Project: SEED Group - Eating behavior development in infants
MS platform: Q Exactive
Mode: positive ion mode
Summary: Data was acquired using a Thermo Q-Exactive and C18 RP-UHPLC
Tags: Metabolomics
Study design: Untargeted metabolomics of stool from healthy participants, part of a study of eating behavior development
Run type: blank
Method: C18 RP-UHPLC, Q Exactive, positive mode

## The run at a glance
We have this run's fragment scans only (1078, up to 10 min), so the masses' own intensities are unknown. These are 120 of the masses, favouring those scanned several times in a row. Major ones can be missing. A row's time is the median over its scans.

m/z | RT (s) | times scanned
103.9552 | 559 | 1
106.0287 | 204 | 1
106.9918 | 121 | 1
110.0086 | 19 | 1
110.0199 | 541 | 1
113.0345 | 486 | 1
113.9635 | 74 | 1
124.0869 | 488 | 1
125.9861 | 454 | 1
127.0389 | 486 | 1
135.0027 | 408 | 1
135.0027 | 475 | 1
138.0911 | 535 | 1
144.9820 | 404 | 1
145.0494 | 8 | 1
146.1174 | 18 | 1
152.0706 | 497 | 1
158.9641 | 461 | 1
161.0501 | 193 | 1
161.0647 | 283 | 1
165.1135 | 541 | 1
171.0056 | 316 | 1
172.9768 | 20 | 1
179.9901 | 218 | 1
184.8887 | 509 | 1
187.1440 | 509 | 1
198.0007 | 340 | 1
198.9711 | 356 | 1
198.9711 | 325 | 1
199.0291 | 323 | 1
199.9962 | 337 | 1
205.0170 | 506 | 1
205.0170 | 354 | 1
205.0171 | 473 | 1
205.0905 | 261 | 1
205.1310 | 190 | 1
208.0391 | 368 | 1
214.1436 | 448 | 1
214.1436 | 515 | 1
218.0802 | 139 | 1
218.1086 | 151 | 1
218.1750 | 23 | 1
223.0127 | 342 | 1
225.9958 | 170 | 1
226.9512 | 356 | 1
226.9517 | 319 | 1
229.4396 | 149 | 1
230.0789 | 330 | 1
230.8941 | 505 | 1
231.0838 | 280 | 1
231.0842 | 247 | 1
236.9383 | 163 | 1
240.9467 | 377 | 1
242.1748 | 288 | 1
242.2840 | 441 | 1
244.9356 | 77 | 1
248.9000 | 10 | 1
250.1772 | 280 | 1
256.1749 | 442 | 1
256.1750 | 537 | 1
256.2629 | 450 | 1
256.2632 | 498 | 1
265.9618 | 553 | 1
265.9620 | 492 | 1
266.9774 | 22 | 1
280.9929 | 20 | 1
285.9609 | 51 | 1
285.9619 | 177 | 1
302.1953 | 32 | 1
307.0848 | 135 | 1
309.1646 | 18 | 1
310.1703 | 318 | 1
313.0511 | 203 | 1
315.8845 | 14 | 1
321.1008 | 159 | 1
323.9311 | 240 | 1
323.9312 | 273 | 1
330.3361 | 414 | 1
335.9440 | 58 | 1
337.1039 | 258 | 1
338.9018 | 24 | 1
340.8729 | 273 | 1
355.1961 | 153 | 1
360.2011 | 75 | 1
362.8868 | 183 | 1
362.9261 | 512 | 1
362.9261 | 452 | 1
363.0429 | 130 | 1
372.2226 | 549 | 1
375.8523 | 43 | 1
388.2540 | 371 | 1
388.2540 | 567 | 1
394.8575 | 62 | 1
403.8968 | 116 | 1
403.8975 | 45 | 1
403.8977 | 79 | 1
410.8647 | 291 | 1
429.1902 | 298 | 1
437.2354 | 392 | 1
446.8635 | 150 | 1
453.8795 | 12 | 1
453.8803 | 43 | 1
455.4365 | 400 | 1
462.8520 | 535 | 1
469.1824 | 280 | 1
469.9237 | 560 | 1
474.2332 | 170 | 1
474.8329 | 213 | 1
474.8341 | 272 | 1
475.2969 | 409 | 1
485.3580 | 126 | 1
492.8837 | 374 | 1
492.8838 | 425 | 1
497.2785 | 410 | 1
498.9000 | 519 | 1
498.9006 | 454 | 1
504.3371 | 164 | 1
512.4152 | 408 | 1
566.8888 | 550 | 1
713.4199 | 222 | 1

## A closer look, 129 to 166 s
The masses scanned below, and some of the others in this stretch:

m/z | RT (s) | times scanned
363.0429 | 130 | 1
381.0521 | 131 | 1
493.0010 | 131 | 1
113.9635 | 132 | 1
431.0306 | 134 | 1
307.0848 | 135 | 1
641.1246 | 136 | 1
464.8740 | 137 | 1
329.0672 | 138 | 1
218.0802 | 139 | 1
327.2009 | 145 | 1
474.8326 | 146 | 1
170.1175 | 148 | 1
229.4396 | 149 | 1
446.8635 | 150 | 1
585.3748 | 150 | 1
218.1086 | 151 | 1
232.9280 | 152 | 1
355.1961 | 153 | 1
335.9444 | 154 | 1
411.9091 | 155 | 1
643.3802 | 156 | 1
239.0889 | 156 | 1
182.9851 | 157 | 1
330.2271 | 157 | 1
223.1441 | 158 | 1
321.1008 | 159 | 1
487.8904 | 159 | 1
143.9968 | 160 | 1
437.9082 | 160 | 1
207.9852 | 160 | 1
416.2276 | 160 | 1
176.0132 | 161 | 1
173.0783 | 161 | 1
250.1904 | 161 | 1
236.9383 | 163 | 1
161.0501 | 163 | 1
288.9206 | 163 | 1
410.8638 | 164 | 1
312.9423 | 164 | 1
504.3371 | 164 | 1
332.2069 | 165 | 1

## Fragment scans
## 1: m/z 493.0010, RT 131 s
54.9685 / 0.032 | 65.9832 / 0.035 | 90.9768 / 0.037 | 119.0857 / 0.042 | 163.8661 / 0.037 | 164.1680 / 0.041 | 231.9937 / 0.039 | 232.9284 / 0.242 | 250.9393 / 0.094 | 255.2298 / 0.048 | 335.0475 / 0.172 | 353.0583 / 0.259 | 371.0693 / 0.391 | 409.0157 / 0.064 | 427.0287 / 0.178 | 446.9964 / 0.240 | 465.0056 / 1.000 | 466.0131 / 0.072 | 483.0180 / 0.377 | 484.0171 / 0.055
Losses from the precursor: CO to 465.0056, CH2O2 to 446.9964. No formula scored well. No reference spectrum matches.

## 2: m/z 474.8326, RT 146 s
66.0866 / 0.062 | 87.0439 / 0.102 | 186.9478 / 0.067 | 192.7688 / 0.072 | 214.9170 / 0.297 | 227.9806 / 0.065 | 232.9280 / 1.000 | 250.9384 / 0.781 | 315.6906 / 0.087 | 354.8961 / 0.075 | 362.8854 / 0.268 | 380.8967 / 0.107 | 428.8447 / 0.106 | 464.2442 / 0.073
Reads as inorganic or metal-containing ion. Confidence 0.80.

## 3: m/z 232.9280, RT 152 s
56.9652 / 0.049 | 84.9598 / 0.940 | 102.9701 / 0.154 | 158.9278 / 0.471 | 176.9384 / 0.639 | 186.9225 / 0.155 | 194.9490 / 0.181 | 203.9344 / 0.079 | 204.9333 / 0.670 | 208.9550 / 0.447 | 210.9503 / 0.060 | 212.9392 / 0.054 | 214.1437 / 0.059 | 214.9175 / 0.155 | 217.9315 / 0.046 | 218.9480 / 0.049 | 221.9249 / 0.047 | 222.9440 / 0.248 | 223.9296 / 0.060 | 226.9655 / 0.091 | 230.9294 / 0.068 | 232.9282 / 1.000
Reads as inorganic or metal-containing ion. Confidence 0.80.

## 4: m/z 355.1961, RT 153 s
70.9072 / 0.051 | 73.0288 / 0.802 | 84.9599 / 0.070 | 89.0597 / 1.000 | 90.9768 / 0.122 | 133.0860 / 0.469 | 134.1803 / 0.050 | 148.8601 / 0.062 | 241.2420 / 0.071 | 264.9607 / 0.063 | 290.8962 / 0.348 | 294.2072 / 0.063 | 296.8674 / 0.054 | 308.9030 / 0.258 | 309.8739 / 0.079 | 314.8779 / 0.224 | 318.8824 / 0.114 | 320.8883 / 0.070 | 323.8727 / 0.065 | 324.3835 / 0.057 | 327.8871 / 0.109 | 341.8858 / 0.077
Likely formula C15H30O9 ([M+H]+, ion C15H31O9+). Confidence 0.74.
Possible structures for C15H30O9 [M+H]+ (probability): O=C(O)CCOCCOCCOCCOCCOCCOCCO 0.27; O=COCCOCCOCCOCCOCCOCCOCCO (in silico) 0.12; other 0.61
Fragment ions: 73.0288: C3H5O2+; 89.0597: C4H9O2+; 133.0860: C6H13O3+

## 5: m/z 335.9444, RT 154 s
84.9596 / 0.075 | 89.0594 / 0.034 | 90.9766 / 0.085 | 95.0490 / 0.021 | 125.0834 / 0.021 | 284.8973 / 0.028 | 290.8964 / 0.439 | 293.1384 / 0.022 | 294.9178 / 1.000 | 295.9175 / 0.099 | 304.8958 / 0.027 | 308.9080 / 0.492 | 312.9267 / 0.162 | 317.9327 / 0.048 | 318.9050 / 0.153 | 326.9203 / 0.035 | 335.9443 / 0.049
Reads as inorganic or metal-containing ion. Confidence 0.80.

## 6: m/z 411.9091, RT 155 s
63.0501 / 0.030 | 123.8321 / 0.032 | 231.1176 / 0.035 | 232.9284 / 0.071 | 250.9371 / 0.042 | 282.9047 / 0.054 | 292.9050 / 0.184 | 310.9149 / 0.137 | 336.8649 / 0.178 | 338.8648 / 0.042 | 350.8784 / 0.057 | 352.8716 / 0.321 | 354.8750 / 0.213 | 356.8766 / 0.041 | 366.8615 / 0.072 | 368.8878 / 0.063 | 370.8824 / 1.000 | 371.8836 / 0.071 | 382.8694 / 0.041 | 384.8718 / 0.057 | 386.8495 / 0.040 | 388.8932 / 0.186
Reads as inorganic or metal-containing ion. Confidence 0.80.

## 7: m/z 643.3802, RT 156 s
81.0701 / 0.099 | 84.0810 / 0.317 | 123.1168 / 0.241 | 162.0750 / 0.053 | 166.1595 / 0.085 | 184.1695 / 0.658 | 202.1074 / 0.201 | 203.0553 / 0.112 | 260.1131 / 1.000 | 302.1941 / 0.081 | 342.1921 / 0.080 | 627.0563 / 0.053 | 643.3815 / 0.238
Low-mass fragments fit 166.1595 C11H20N+, 123.1168 C9H15+, 84.0810 C5H10N+, 81.0701 C6H9+. Commonly read as 84.0810 (lysine or pipecolate immonium), though other structures fit. No formula scored well. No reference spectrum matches.

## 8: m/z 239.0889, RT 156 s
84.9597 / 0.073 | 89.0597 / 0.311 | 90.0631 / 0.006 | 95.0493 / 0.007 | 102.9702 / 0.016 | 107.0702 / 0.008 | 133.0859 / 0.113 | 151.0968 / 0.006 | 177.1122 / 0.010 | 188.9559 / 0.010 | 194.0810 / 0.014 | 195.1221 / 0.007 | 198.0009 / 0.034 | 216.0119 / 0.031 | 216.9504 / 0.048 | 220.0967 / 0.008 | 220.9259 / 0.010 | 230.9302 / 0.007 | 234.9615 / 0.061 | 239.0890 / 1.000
Best ion formula, uncertain: C10H16NaO5+. This spectrum alone may not be enough to confirm it. Confidence 0.54.
Fragment ions: 89.0597: C4H9O2+; 133.0859: C6H13O3+; 239.0890: precursor

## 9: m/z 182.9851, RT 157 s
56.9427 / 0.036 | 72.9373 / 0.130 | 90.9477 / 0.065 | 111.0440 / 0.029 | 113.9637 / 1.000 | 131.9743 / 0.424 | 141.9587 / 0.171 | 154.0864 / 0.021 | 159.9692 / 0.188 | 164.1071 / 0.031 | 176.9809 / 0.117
Reads as inorganic or metal-containing ion. Confidence 0.80.

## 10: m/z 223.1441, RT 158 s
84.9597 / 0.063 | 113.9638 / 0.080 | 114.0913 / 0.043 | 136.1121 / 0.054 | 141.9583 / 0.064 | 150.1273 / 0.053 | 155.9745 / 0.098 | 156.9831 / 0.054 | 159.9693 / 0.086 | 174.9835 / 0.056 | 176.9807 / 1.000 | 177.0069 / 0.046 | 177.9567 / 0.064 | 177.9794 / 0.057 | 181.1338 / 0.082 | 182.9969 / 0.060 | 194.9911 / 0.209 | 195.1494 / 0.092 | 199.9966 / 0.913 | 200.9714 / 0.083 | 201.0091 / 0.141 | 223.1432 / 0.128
Best ion formula, uncertain: C12H19N2O2+. This spectrum alone may not be enough to confirm it. Some main peaks are unassigned, so the spectrum may be mixed.

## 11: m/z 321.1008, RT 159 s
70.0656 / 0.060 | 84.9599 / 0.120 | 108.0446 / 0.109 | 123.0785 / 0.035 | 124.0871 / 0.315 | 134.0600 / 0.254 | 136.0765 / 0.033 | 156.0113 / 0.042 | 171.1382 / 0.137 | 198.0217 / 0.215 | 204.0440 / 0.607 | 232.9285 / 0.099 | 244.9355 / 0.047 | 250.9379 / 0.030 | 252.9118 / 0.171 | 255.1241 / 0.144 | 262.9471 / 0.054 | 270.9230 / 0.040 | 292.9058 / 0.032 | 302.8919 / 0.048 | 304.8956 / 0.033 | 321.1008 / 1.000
C14H16N4O3S, seen as [M+H]+; assigned to N4-Acetylsulfamethazine, CC(=O)Nc1ccc(S(=O)(=O)Nc2nc(C)cc(C)n2)cc1. Confidence 0.94. Class: Benzene and substituted derivatives.
Possible structures for C14H16N4O3S [M+H]+ (probability): N4-Acetylsulfamethazine, CC(=O)Nc1ccc(S(=O)(=O)Nc2nc(C)cc(C)n2)cc1 0.94; other 0.06
Fragment ions: 70.0656: C4H8N+; 108.0446: C6H6NO+; 124.0871: C6H10N3+ (piece *Nc1nc(C)cc(C)n1); 134.0600: C8H8NO+ (piece *c1ccc(NC(C)=O)cc1); 136.0765: C8H10NO+ (piece *c1ccc(NC(C)=O)cc1); 156.0113: C6H6NO2S+; 198.0217: C8H8NO3S+ (piece *S(=O)(=O)c1ccc(NC(C)=O)cc1); 204.0440: C6H10N3O3S+; 255.1241: C14H15N4O+; 321.1008: precursor

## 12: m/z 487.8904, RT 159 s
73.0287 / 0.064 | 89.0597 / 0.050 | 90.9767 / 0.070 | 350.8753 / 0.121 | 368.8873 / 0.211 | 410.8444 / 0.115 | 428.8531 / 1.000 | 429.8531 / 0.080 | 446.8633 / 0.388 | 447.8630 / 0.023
Reads as inorganic or metal-containing ion. Confidence 0.80.

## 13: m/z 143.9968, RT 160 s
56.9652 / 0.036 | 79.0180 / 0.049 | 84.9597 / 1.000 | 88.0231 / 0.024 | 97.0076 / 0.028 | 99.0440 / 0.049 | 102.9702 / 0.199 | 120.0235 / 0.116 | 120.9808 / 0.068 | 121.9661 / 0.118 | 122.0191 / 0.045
Reads as inorganic or metal-containing ion. Confidence 0.80.

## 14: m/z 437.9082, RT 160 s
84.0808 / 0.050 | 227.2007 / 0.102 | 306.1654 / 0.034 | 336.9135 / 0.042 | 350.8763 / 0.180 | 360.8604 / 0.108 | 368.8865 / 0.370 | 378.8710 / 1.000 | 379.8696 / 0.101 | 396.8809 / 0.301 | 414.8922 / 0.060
Reads as inorganic or metal-containing ion. Confidence 0.80.

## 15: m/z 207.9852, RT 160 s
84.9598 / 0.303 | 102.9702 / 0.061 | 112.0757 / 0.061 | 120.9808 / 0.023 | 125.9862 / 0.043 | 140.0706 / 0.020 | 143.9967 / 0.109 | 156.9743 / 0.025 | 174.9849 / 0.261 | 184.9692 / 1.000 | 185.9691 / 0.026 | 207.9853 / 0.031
Reads as inorganic or metal-containing ion. Confidence 0.80.

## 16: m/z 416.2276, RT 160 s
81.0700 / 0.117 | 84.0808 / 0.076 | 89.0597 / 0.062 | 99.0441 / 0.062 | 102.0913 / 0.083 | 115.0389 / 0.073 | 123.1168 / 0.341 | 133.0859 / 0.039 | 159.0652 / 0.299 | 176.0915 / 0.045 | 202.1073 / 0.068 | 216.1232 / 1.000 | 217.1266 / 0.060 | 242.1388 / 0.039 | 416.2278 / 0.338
Likely formula C20H33NO8 ([M+H]+, ion C20H34NO8+). Confidence 0.80.
Possible structures for C20H33NO8 [M+H]+ (probability): COC(=O)CCC(=O)OCCN1C(C)(C)CC(OC(=O)CCC(=O)O)CC1(C)C (in silico) 0.13; other 0.87
Fragment ions: 81.0700: C6H9+; 84.0808: C5H10N+; 89.0597: C4H9O2+; 99.0441: C5H7O2+; 102.0913: C5H12NO+; 115.0389: C5H7O3+; 123.1168: C9H15+; 159.0652: C7H11O4+; 176.0915: C7H14NO4+; 202.1073: C9H16NO4+; 216.1232: C10H18NO4+; 416.2278: precursor

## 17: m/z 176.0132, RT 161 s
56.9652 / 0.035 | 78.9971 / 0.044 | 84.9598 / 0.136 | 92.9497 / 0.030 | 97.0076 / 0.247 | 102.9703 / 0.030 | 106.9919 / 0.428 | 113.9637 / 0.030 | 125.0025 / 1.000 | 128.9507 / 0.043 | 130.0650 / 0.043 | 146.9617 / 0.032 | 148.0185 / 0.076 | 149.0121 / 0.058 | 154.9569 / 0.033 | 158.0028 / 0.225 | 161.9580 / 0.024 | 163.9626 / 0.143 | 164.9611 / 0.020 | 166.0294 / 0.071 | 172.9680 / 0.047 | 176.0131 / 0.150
Likely calcium adduct ion: CaC6H6N3O+. Confidence 0.83.

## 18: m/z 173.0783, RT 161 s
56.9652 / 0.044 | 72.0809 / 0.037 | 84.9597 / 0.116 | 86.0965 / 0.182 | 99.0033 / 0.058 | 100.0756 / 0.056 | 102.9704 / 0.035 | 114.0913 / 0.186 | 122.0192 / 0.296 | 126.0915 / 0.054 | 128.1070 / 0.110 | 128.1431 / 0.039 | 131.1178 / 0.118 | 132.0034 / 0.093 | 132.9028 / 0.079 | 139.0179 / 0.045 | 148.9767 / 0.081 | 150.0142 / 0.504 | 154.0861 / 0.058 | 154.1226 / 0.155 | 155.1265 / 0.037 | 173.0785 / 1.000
Low-mass fragments fit 100.0756 C5H10NO+. No formula scored well. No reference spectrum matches.

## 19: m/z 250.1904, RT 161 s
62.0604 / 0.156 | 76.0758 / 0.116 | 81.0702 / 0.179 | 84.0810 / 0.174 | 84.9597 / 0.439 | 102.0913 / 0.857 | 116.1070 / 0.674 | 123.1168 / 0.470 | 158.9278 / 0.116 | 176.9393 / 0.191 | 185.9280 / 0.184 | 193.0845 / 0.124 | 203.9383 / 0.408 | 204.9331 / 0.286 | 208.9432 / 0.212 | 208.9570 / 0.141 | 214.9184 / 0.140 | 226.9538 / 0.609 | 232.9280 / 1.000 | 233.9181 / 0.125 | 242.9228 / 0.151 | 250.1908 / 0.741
Best ion formula, uncertain: C14H24N3O+. This scan alone may not settle the call. Some main peaks are unassigned, so the spectrum may be mixed.

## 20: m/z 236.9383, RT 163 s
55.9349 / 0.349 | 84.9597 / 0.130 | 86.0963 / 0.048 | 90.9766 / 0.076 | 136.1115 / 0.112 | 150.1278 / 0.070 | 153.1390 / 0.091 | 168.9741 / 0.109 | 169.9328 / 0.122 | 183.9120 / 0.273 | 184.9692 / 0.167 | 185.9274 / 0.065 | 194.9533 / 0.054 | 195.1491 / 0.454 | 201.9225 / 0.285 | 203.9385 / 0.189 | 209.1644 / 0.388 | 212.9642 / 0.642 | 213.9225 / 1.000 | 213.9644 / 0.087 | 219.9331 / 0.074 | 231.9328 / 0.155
Reads as inorganic or metal-containing ion. Confidence 0.80.

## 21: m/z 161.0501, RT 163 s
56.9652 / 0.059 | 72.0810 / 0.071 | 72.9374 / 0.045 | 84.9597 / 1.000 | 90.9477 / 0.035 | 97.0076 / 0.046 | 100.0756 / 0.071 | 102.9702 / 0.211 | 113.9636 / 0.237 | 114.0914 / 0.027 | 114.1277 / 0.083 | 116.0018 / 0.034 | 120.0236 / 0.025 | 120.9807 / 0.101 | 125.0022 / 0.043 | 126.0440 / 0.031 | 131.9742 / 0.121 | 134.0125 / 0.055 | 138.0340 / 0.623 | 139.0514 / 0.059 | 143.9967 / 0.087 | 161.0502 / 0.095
No formula scored well. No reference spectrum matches.

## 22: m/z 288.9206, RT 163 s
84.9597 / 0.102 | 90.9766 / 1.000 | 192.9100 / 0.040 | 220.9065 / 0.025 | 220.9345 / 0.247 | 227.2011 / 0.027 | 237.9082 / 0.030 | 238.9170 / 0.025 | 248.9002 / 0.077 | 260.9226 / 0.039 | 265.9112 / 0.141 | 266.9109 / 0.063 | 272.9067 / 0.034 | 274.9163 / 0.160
Reads as inorganic or metal-containing ion. Confidence 0.80.

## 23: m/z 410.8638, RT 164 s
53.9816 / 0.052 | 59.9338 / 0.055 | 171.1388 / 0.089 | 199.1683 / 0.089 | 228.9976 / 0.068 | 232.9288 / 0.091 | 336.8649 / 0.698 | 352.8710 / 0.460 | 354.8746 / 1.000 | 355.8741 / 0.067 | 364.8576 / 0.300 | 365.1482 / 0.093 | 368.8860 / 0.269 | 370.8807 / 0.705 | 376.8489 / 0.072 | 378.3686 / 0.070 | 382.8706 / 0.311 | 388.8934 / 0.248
Reads as inorganic or metal-containing ion. Confidence 0.80.

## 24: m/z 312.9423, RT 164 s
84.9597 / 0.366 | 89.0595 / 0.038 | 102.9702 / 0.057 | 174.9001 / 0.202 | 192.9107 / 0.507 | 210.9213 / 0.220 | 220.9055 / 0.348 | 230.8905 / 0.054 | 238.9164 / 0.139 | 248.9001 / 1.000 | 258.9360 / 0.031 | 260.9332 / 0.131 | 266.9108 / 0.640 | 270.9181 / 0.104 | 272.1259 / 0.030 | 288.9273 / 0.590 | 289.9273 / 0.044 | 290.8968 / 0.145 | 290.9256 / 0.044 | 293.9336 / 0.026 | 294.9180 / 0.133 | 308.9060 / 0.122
Reads as inorganic or metal-containing ion. Confidence 0.80.

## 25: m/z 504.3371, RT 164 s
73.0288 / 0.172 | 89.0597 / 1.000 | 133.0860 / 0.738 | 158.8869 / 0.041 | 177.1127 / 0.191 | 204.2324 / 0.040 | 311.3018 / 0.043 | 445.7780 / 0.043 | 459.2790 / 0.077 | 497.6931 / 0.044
[M+NH4]+ of C22H46O11; best candidate, uncertain: CCOCCOCCOCCOCCOCCOCCOCCOCCOCCOCCO. Confidence 0.62. Class: Organooxygen compounds.
Possible structures for C22H46O11 [M+NH4]+ (probability): CCOCCOCCOCCOCCOCCOCCOCCOCCOCCOCCO 0.62; OCCOCCOCCOCCOCCCCOCCOCCOCCOCCOCCO 0.03; other 0.35
Fragment ions: 73.0288: C3H5O2+; 89.0597: C4H9O2+; 133.0860: C6H13O3+; 177.1127: C8H17O4+; 459.2790: C20H43O11+

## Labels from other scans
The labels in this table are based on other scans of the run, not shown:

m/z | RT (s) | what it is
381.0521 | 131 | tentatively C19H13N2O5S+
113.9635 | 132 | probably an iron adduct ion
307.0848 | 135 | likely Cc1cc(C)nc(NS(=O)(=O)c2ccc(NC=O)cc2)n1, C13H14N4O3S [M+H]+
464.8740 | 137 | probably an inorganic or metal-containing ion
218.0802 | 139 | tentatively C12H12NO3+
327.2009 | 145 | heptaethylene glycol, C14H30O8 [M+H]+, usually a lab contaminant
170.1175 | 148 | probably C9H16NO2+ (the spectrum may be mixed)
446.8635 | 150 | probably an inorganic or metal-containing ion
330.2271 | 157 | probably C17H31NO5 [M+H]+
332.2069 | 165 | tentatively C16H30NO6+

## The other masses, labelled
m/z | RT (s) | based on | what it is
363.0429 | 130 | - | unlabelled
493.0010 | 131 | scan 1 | unlabelled
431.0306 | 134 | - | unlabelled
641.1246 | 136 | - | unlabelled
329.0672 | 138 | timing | probably [M+Na]+ of the molecule that gives 307.0848 (likely Cc1cc(C)nc(NS(=O)(=O)c2ccc(NC=O)cc2)n1)
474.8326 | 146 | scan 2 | probably an inorganic or metal-containing ion
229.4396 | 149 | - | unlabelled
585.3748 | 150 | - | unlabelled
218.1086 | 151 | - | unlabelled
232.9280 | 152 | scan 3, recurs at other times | probably an inorganic or metal-containing ion (perhaps background, or a peak's tail)
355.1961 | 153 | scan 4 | probably C15H30O9 [M+H]+
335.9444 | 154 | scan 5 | probably an inorganic or metal-containing ion
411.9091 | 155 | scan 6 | probably an inorganic or metal-containing ion
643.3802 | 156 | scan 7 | unlabelled
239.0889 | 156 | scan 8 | tentatively C10H16NaO5+
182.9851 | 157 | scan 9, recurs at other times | probably an inorganic or metal-containing ion (perhaps background, or a peak's tail)
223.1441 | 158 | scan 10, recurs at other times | tentatively C12H19N2O2+ (the spectrum may be mixed) (perhaps background, or a peak's tail)
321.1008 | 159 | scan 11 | N4-Acetylsulfamethazine, C14H16N4O3S [M+H]+
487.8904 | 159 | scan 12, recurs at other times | probably an inorganic or metal-containing ion (perhaps background, or a peak's tail)
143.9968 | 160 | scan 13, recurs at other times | probably an inorganic or metal-containing ion (perhaps background, or a peak's tail)
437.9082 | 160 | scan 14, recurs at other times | probably an inorganic or metal-containing ion (perhaps background, or a peak's tail)
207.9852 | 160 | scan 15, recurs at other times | probably an inorganic or metal-containing ion (perhaps background, or a peak's tail)
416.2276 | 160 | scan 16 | probably C20H33NO8 [M+H]+
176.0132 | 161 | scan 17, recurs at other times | probably a calcium adduct ion (perhaps background, or a peak's tail)
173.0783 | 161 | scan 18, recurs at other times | unlabelled (perhaps background, or a peak's tail)
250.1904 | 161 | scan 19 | tentatively C14H24N3O+ (the spectrum may be mixed)
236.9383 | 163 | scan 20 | probably an inorganic or metal-containing ion
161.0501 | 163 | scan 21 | unlabelled
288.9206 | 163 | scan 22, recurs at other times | probably an inorganic or metal-containing ion (perhaps background, or a peak's tail)
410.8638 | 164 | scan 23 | probably an inorganic or metal-containing ion
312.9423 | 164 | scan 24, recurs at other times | probably an inorganic or metal-containing ion (perhaps background, or a peak's tail)
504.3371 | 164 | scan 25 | tentatively CCOCCOCCOCCOCCOCCOCCOCCOCCOCCOCCO, C22H46O11 [M+NH4]+, usually a lab contaminant

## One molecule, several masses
- At 135 s, 2 masses probably come from one molecule, likely Cc1cc(C)nc(NS(=O)(=O)c2ccc(NC=O)cc2)n1 (C13H14N4O3S): 307.0848 [M+H]+ and 329.0672 [M+Na]+.